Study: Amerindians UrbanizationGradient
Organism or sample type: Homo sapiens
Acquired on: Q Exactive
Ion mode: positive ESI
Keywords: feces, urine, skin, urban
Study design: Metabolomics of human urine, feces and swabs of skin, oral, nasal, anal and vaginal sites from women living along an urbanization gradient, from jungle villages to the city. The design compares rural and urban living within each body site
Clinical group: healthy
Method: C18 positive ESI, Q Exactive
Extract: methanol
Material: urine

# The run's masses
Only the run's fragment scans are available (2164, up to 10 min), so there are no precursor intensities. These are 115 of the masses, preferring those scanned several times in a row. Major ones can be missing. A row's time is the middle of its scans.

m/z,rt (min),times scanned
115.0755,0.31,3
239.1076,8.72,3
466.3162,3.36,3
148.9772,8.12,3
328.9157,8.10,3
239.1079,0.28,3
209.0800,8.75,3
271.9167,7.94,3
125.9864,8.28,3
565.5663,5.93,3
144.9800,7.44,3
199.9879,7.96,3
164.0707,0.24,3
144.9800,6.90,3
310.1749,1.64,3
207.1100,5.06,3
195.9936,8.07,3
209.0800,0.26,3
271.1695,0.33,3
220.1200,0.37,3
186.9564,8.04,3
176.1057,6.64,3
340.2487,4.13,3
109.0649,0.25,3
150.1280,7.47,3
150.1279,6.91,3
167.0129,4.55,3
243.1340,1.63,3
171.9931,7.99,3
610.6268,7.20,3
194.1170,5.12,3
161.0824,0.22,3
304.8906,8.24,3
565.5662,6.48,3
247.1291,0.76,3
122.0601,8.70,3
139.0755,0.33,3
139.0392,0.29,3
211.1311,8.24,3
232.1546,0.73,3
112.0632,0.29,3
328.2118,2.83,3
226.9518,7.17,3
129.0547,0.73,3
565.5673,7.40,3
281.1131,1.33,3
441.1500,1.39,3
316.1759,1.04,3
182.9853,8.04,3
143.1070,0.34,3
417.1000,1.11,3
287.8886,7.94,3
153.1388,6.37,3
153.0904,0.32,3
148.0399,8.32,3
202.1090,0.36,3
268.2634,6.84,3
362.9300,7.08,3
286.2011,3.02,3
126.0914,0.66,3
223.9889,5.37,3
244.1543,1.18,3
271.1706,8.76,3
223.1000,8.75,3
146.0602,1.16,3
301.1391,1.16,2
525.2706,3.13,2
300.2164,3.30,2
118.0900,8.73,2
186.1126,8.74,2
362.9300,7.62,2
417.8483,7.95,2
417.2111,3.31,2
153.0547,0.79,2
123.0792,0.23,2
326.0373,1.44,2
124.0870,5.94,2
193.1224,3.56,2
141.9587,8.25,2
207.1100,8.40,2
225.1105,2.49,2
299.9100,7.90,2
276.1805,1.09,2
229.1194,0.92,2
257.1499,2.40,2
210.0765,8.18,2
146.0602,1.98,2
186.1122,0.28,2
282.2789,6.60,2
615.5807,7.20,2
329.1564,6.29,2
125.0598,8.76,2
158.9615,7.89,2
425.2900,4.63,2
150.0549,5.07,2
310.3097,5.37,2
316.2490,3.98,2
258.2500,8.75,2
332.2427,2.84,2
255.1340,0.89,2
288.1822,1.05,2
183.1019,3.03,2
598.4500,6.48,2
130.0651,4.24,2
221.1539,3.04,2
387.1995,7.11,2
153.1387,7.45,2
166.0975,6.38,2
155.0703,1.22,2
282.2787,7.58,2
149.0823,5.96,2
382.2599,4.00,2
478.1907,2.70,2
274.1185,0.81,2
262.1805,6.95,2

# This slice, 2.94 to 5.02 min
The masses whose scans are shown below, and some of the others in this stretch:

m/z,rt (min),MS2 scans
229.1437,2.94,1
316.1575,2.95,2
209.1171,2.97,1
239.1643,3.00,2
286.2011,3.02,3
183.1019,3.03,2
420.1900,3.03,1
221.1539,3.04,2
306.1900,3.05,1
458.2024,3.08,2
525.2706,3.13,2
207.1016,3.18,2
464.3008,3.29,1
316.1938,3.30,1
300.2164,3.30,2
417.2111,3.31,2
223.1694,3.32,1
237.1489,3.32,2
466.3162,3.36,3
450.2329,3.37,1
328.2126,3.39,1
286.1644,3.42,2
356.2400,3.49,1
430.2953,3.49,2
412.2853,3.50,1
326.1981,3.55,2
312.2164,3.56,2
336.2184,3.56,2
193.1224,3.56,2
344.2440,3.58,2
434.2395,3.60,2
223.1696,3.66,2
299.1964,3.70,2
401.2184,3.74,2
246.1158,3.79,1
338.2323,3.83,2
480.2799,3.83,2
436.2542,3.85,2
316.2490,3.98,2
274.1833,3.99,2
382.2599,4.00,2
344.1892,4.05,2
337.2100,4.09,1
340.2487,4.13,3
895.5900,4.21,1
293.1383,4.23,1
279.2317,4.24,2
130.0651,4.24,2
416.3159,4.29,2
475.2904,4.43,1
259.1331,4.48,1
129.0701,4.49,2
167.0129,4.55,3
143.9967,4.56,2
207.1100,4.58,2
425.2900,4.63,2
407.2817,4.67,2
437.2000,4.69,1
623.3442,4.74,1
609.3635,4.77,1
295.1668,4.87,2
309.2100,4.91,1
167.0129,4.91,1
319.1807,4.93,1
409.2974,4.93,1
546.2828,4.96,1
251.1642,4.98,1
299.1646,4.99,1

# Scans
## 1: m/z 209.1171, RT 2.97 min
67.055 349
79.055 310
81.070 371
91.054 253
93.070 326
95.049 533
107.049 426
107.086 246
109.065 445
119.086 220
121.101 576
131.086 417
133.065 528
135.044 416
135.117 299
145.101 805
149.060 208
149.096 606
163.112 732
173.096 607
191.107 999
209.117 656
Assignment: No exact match. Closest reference: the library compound, CCC=Cc1oc(O)c2c1CCC=C2 ([M+H]+ 191.1067), shifted by +18.0106 (+H2O). 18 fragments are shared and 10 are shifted. Ion formula C12H17O3+. The formula is firmer than the structure.
Peak assignments:
67.055 C5H7+ (loss of C7H10O3)
79.055 C6H7+ (loss of C6H10O3)
81.070 C6H9+ (loss of C6H8O3)
91.054 C7H7+ (loss of C5H10O3)
93.070 C7H9+ (loss of C5H8O3)
95.049 C6H7O+ (loss of C6H10O2)
107.049 C7H7O+ (loss of C5H10O2)
107.086 C8H11+ (loss of C4H6O3)
109.065 C7H9O+ (loss of C5H8O2)
119.086 C9H11+ (loss of C3H6O3)
121.101 C9H13+ (loss of C3H4O3)
131.086 C10H11+ (loss of C2H6O3)
133.065 C9H9O+ (loss of C3H8O2)
135.044 C8H7O2+ (loss of C4H10O)
135.117 C10H15+ (loss of C2H2O3)
145.101 C11H13+ (loss of CH2O2 + H2O)
149.060 C9H9O2+ (loss of C3H8O)
149.096 C10H13O+ (loss of C2H4O2)
163.112 C11H15O+ (loss of CH2O2)
173.096 C12H13O+ (loss of 2 H2O)
191.107 C12H15O2+ (loss of H2O)
209.117 precursor

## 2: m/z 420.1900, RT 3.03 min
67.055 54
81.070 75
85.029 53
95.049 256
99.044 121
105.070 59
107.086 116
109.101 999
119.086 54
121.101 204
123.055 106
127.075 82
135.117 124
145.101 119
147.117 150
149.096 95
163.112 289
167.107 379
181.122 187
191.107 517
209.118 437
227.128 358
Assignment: Fragments with one fitting formula: 163.112 C11H15O+, 147.117 C11H15+, 145.101 C11H13+, 135.117 C10H15+, 121.101 C9H13+, 119.086 C9H11+, 109.101 C8H13+, 107.086 C8H11+, 105.070 C8H9+, 99.044 C5H7O2+, 95.049 C6H7O+, 85.029 C4H5O2+, 81.070 C6H9+, 67.055 C5H7+. Formula: undetermined. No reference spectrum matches.

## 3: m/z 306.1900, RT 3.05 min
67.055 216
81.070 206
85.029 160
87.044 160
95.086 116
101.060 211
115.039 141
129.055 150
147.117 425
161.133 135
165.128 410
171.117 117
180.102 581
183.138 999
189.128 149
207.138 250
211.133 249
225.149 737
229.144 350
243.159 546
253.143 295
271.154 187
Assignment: C14H28NO6+; most likely C14H24O6 as [M+NH4]+. No structure assigned.
Peak assignments:
67.055 C5H7+
81.070 C6H9+
85.029 C4H5O2+
87.044 C4H7O2+
95.086 C7H11+
101.060 C5H9O2+
115.039 C5H7O3+ (loss of C9H21NO3)
129.055 C6H9O3+ (loss of C8H19NO3)
147.117 C11H15+
161.133 C12H17+
165.128 C11H17O+
171.117 C13H15+
183.138 C11H19O2+ (loss of C3H9NO4)
189.128 C13H17O+
207.138 C13H19O2+
211.133 C12H19O3+
225.149 C13H21O3+
229.144 C12H21O4+ (loss of C2H7NO2)
243.159 C13H23O4+ (loss of CH5NO2)
253.143 C14H21O4+ (loss of 2 H2O + NH3)
271.154 C14H23O5+ (loss of H2O + NH3)

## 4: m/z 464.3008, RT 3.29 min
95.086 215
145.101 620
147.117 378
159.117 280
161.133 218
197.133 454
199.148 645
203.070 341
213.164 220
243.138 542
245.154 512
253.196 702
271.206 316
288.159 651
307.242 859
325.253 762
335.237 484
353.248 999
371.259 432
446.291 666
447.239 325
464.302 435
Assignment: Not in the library, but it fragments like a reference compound (CC(CCC(=O)OCCN)C1CCC2C3C(O)CC4CC(O)CCC4(C)C3CC(=O)C12C) offset by +13.9793 = +O -H2. 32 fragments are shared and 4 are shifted. Likely C26H41NO6, observed as [M+H]+. Treat the relationship as a lead only.
Peak assignments:
95.086 C7H11+
147.117 C11H15+
159.117 C12H15+
161.133 C12H17+
197.133 C15H17+
199.148 C15H19+
213.164 C16H21+
243.138 C16H19O2+
245.154 C16H21O2+
307.242 C23H31+
325.253 C23H33O+ (loss of C3H9NO5)
335.237 C24H31O+
353.248 C24H33O2+
371.259 C24H35O3+ (loss of C2H7NO3)
446.291 C26H40NO5+ (loss of H2O)
464.302 precursor

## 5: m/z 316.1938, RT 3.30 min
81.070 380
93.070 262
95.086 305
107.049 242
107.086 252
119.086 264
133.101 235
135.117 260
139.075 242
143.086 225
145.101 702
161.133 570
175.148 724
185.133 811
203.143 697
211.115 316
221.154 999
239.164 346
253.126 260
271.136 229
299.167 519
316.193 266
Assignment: Best ion formula, uncertain: C16H30NO3S+.
Peak assignments:
81.070 C6H9+
93.070 C7H9+
95.086 C7H11+
107.049 C7H7O+
107.086 C8H11+
119.086 C9H11+
133.101 C10H13+
135.117 C10H15+ (loss of C6H15NO3S)
139.075 C8H11O2+ (loss of C8H19NOS)
143.086 C11H11+
145.101 C11H13+
161.133 C12H17+
175.148 C13H19+
185.133 C14H17+
203.143 C14H19O+
211.115 C12H19OS+ (loss of C4H11NO2)
221.154 C14H21O2+
239.164 C14H23O3+ (loss of C2H7NS)
253.126 C14H21O2S+
271.136 C14H23O3S+ (loss of C2H7N)
299.167 C16H27O3S+ (loss of NH3)
316.193 precursor

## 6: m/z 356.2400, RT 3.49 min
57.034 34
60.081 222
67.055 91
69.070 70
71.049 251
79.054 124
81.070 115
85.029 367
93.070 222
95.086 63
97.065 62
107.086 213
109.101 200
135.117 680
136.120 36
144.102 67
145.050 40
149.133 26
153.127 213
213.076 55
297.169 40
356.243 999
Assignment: Ion formula C17H35NNaO5+; adduct and structure open. This ion alone may not settle the call.
Peak assignments:
57.034 C3H5O+
60.081 C3H10N+
67.055 C5H7+
69.070 C5H9+
71.049 C4H7O+
79.054 C6H7+
81.070 C6H9+
85.029 C4H5O2+
93.070 C7H9+
95.086 C7H11+
97.065 C6H9O+
107.086 C8H11+
109.101 C8H13+
135.117 C10H15+
144.102 C7H14NO2+
145.050 C6H9O4+
153.127 C10H17O+
356.243 precursor

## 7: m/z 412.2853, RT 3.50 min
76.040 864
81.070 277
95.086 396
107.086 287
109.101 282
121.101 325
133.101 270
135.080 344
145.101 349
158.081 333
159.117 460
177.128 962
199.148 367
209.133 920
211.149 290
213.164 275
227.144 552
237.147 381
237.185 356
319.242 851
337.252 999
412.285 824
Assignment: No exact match. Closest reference: glycodeoxycholic acid, CC(CCC(=O)NCC(=O)O)C1CCC2C3CCC4CC(O)CCC4(C)C3CC(O)C12C ([M+H-2H2O]+ 414.3003), shifted by -2.0157 (-H2). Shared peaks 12, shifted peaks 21. Ion formula C26H38NO3+. The scaffold is a hypothesis.
Peak assignments:
76.040 C2H6NO2+
81.070 C6H9+
95.086 C7H11+
107.086 C8H11+
109.101 C8H13+
121.101 C9H13+
133.101 C10H13+
145.101 C11H13+
158.081 C7H12NO3+
159.117 C12H15+
177.128 C12H17O+
199.148 C15H19+
209.133 C16H17+
211.149 C16H19+
213.164 C16H21+ (loss of C10H17NO3)
227.144 C16H19O+ (loss of C10H19NO2)
319.242 C24H31+ (loss of C2H7NO3)
337.252 C24H33O+ (loss of C2H5NO2)
412.285 precursor

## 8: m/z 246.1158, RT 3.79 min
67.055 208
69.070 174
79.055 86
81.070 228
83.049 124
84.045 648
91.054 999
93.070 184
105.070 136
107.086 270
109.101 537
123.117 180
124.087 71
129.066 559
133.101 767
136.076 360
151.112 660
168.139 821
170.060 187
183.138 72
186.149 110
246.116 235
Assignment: Ranked ion formulas (unconfirmed): C11H20NO3S+ 0.63. If right, neutral C11H19NO3S, [M+H]+. If C11H20NO3S+: assigned ions: 186.149 C10H20NO2+, 183.138 C11H19O2+, 168.139 C10H18NO+, 151.112 C10H15O+, 136.076 C8H10NO+, 133.101 C10H13+, 123.117 C9H15+, 109.101 C8H13+, 107.086 C8H11+, 105.070 C8H9+, 93.070 C7H9+, 91.054 C7H7+, 84.045 C4H6NO+, 83.049 C5H7O+, 81.070 C6H9+, 79.055 C6H7+, 69.070 C5H9+, 67.055 C5H7+. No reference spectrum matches.

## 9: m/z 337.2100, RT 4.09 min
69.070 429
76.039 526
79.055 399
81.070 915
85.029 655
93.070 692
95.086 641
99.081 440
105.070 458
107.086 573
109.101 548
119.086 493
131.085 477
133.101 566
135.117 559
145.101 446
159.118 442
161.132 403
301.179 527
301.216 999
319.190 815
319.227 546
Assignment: Fragments with one fitting formula: 135.117 C10H15+, 133.101 C10H13+, 131.085 C10H11+, 119.086 C9H11+, 109.101 C8H13+, 107.086 C8H11+, 105.070 C8H9+, 95.086 C7H11+, 93.070 C7H9+, 85.029 C4H5O2+, 81.070 C6H9+, 79.055 C6H7+, 76.039 C2H6NO2+, 69.070 C5H9+. Formula: undetermined. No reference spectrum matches.

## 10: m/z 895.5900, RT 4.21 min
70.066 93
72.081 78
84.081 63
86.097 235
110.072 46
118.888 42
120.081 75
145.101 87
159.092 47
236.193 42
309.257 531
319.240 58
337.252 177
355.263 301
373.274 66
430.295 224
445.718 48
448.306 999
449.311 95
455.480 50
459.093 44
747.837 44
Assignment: Fragments with one fitting formula: 145.101 C11H13+, 120.081 C8H10N+, 86.097 C5H12N+, 84.081 C5H10N+, 72.081 C4H10N+, 70.066 C4H8N+. Formula: undetermined. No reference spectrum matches.

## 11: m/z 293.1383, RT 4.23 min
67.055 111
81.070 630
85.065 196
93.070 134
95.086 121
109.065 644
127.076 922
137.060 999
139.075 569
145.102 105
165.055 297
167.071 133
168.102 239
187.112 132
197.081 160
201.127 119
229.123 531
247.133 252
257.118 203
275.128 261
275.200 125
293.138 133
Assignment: Ion formula C16H21O5+; adduct and structure open.
Peak assignments:
67.055 C5H7+
81.070 C6H9+
85.065 C5H9O+
93.070 C7H9+
95.086 C7H11+ (loss of C9H10O5)
109.065 C7H9O+ (loss of C9H12O4)
127.076 C7H11O2+ (loss of C9H10O3)
137.060 C8H9O2+ (loss of C8H12O3)
139.075 C8H11O2+ (loss of C8H10O3)
145.102 C11H13+ (loss of C5H8O5)
165.055 C9H9O3+ (loss of C7H12O2)
167.071 C9H11O3+ (loss of C7H10O2)
187.112 C13H15O+ (loss of C3H6O4)
197.081 C10H13O4+ (loss of C6H8O)
201.127 C14H17O+ (loss of C2H4O4)
229.123 C15H17O2+ (loss of CH2O2 + H2O)
247.133 C15H19O3+ (loss of CH2O2)
257.118 C16H17O3+ (loss of 2 H2O)
275.128 C16H19O4+ (loss of H2O)
293.138 precursor

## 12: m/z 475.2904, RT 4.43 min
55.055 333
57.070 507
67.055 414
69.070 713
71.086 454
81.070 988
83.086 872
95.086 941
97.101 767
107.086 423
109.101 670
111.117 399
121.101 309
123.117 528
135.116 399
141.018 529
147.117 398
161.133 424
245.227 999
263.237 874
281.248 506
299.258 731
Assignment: Ion formula C24H43O9+; adduct and structure open.
Peak assignments:
55.055 C4H7+
57.070 C4H9+
67.055 C5H7+
69.070 C5H9+
71.086 C5H11+
81.070 C6H9+
83.086 C6H11+
95.086 C7H11+
97.101 C7H13+
107.086 C8H11+
109.101 C8H13+
111.117 C8H15+
121.101 C9H13+
123.117 C9H15+
135.116 C10H15+
141.018 C6H5O4+
147.117 C11H15+
161.133 C12H17+
245.227 C18H29+
263.237 C18H31O+
281.248 C18H33O2+ (loss of C6H10O7)
299.258 C18H35O3+ (loss of C6H8O6)

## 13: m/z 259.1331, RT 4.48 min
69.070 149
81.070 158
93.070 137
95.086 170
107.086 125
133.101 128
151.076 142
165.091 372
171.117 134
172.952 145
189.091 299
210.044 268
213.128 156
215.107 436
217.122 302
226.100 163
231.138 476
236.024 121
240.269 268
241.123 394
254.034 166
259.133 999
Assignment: Ion formula C16H19O3+; adduct and structure open.
Peak assignments:
69.070 C5H9+ (loss of C11H10O3)
81.070 C6H9+ (loss of C10H10O3)
93.070 C7H9+ (loss of C9H10O3)
95.086 C7H11+ (loss of C9H8O3)
107.086 C8H11+ (loss of C8H8O3)
133.101 C10H13+ (loss of C6H6O3)
151.076 C9H11O2+ (loss of C7H8O)
165.091 C10H13O2+ (loss of C6H6O)
171.117 C13H15+ (loss of C3H4O3)
189.091 C12H13O2+ (loss of C4H6O)
213.128 C15H17O+ (loss of CH2O2)
215.107 C14H15O2+ (loss of C2H4O)
217.122 C14H17O2+ (loss of C2H2O)
226.100 C15H14O2+•
231.138 C15H19O2+ (loss of CO)
241.123 C16H17O2+ (loss of H2O)
259.133 precursor

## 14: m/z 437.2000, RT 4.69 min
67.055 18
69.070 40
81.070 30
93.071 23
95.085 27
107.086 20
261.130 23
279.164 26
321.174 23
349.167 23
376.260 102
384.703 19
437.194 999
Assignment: Fragments with one fitting formula: 107.086 C8H11+, 95.085 C7H11+, 93.071 C7H9+, 81.070 C6H9+, 69.070 C5H9+, 67.055 C5H7+. Formula: undetermined. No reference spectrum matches.

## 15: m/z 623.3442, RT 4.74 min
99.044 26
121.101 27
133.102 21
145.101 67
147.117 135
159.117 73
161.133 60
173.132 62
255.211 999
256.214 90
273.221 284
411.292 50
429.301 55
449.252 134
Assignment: C33H51O11+; most likely C33H50O11 as [M+H]+. No structure assigned. Likely class: Steroids and steroid derivatives.
Peak assignments:
145.101 C11H13+
147.117 C11H15+
159.117 C12H15+
161.133 C12H17+
173.132 C13H17+
255.211 C19H27+
273.221 C19H29O+
411.292 C27H39O3+
429.301 C27H41O4+ (loss of C6H10O7)
449.252 C25H37O7+ (loss of C8H14O4)
Possible structures for C33H50O11 [M+H]+ (probability):
0.14 CC1C2C(CC3C4CCC5CC(OC6OC(C(=O)O)C(O)C(O)C6O)CCC5(C)C4CCC32C)OC12CCC(C(=O)O)CO2 (in silico)
0.86 not listed

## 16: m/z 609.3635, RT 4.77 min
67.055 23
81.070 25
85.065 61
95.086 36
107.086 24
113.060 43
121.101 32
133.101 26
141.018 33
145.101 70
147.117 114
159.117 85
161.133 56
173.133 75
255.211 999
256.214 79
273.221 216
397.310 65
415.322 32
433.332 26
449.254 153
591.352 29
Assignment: C33H53O10+; most likely C33H52O10 as [M+H]+. No structure assigned. Likely class: Steroids and steroid derivatives.
Peak assignments:
85.065 C5H9O+
113.060 C6H9O2+
145.101 C11H13+
147.117 C11H15+
159.117 C12H15+
161.133 C12H17+
173.133 C13H17+
255.211 C19H27+
273.221 C19H29O+
397.310 C27H41O2+
449.254 C25H37O7+ (loss of C8H16O3)

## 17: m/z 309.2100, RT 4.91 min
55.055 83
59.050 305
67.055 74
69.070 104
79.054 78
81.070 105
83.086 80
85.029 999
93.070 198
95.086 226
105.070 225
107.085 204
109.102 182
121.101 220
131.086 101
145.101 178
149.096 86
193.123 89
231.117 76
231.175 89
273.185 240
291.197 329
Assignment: Fragments with one fitting formula: 145.101 C11H13+, 131.086 C10H11+, 121.101 C9H13+, 109.102 C8H13+, 107.085 C8H11+, 105.070 C8H9+, 95.086 C7H11+, 93.070 C7H9+, 85.029 C4H5O2+, 83.086 C6H11+, 81.070 C6H9+, 79.054 C6H7+, 69.070 C5H9+, 67.055 C5H7+, 59.050 C3H7O+, 55.055 C4H7+. Formula: undetermined. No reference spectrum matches.

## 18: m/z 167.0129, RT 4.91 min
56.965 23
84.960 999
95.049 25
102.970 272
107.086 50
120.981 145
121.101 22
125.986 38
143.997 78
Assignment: Likely inorganic or metal-containing ion.

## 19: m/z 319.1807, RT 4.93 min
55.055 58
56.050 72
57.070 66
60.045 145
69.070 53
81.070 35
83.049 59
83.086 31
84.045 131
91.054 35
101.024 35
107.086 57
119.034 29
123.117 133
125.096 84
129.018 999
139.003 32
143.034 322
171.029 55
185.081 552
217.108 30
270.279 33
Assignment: Fragments with one fitting formula: 123.117 C9H15+, 107.086 C8H11+, 84.045 C4H6NO+, 83.049 C5H7O+, 69.070 C5H9+, 60.045 C2H6NO+, 57.070 C4H9+, 56.050 C3H6N+, 55.055 C4H7+. Formula: undetermined. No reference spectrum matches.

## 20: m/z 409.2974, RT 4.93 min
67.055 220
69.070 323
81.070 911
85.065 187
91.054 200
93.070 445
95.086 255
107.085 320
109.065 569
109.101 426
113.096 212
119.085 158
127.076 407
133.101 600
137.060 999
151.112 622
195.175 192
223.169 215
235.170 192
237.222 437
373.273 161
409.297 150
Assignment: Fragments with one fitting formula: 133.101 C10H13+, 127.076 C7H11O2+, 119.085 C9H11+, 113.096 C7H13O+, 109.101 C8H13+, 107.085 C8H11+, 95.086 C7H11+, 93.070 C7H9+, 91.054 C7H7+, 81.070 C6H9+, 69.070 C5H9+, 67.055 C5H7+. Formula: undetermined. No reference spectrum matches. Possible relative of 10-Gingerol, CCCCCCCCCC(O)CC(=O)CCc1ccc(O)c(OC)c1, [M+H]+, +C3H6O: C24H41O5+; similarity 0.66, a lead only.

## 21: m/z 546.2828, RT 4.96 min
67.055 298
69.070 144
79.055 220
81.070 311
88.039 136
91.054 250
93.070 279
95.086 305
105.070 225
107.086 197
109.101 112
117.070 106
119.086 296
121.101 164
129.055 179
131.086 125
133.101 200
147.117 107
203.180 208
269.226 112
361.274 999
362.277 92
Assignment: Tentatively the lipid LPS 20:4 (C26H44NO9P, [M+H]+).
Peak assignments:
67.055 C5H7+
69.070 C5H9+
79.055 C6H7+
81.070 C6H9+
88.039 C3H6NO2+
91.054 C7H7+
93.070 C7H9+
95.086 C7H11+
105.070 C8H9+
107.086 C8H11+
109.101 C8H13+
117.070 C9H9+
119.086 C9H11+
121.101 C9H13+
129.055 C6H9O3+
131.086 C10H11+
133.101 C10H13+
147.117 C11H15+
203.180 C15H23+
269.226 C20H29+
361.274 C23H37O3+ (loss of C3H8NO6P)

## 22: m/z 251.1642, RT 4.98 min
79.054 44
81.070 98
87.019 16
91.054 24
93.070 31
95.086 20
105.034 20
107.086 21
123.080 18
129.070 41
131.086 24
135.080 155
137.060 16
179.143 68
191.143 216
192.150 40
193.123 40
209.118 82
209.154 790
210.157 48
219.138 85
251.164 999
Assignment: C15H23O3+; most likely C15H22O3 as [M+H]+. No structure assigned.
Peak assignments:
79.054 C6H7+ (loss of C9H16O3)
81.070 C6H9+ (loss of C9H14O3)
129.070 C10H9+
135.080 C9H11O+ (loss of C6H12O2)
179.143 C12H19O+ (loss of C3H4O2)
191.143 C13H19O+ (loss of C2H4O2)
193.123 C12H17O2+ (loss of C3H6O)
209.118 C12H17O3+ (loss of C3H6)
209.154 C13H21O2+ (loss of C2H2O)
219.138 C14H19O2+ (loss of CH4O)
251.164 precursor

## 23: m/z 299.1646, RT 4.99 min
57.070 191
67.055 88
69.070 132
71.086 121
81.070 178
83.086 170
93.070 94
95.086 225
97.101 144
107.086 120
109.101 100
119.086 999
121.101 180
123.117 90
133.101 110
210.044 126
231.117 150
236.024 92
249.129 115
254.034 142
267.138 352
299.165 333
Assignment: Losses from the precursor: CH4O to 267.138. Ranked ion formulas (unconfirmed): C19H23O3+ 0.68. If C19H23O3+: peaks explained: 267.138 C18H19O2+, 249.129 C18H17O+, 231.117 C18H15+, 133.101 C10H13+, 123.117 C9H15+, 121.101 C9H13+, 119.086 C9H11+, 109.101 C8H13+, 107.086 C8H11+, 97.101 C7H13+, 95.086 C7H11+, 93.070 C7H9+, 83.086 C6H11+, 81.070 C6H9+, 71.086 C5H11+, 69.070 C5H9+, 67.055 C5H7+, 57.070 C4H9+. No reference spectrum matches.

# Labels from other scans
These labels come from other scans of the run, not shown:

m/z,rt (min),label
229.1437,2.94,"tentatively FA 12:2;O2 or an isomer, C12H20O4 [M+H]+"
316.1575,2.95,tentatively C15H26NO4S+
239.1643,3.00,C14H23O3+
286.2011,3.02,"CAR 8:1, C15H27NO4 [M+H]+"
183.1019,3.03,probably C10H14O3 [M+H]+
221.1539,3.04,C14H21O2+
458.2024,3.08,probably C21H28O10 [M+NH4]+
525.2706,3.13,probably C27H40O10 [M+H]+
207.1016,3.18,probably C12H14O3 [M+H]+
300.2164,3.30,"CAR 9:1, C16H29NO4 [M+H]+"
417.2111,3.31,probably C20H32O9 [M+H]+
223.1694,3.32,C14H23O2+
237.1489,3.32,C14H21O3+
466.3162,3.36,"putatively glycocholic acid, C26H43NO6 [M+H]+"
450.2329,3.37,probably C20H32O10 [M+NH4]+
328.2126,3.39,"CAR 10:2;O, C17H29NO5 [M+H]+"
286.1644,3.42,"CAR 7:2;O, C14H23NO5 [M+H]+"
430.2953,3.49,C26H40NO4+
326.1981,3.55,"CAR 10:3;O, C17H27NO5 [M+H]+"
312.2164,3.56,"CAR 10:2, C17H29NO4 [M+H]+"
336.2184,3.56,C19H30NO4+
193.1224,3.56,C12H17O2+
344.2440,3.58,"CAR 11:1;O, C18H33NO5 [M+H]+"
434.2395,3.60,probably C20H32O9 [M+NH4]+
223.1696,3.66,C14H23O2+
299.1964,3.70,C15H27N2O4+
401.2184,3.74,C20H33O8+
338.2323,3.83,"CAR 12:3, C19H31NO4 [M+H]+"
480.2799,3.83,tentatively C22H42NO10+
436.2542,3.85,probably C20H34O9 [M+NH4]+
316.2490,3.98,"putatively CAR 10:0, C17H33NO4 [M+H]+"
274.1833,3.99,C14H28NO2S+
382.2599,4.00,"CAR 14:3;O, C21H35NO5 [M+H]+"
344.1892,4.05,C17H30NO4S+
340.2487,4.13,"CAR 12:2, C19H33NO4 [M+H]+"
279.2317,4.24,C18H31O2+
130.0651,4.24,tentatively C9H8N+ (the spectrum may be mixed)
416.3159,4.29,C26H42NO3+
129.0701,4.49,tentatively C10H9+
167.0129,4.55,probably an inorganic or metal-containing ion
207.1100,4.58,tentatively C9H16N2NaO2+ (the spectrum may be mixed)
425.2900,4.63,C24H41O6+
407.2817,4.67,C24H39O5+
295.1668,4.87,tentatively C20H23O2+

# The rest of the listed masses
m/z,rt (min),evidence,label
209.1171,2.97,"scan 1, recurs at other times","C12H17O3+ (perhaps background, or a peak's tail)"
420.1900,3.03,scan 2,unlabelled
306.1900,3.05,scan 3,probably C14H24O6 [M+NH4]+
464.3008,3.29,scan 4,probably C26H41NO6 [M+H]+
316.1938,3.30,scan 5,tentatively C16H30NO3S+
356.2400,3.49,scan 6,probably C17H35NNaO5+
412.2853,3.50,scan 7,C26H38NO3+
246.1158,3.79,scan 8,unlabelled
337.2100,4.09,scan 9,unlabelled
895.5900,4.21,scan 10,unlabelled
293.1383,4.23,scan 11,C16H21O5+
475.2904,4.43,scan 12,C24H43O9+
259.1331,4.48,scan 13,C16H19O3+
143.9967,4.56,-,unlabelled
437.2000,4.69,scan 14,unlabelled
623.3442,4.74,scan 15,probably C33H50O11 [M+H]+
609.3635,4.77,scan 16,probably C33H52O10 [M+H]+
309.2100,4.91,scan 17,unlabelled
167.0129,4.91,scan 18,probably an inorganic or metal-containing ion
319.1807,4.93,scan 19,unlabelled
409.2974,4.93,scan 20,unlabelled
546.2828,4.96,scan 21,"tentatively LPS 20:4, C26H44NO9P [M+H]+"
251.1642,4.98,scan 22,probably C15H22O3 [M+H]+
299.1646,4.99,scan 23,unlabelled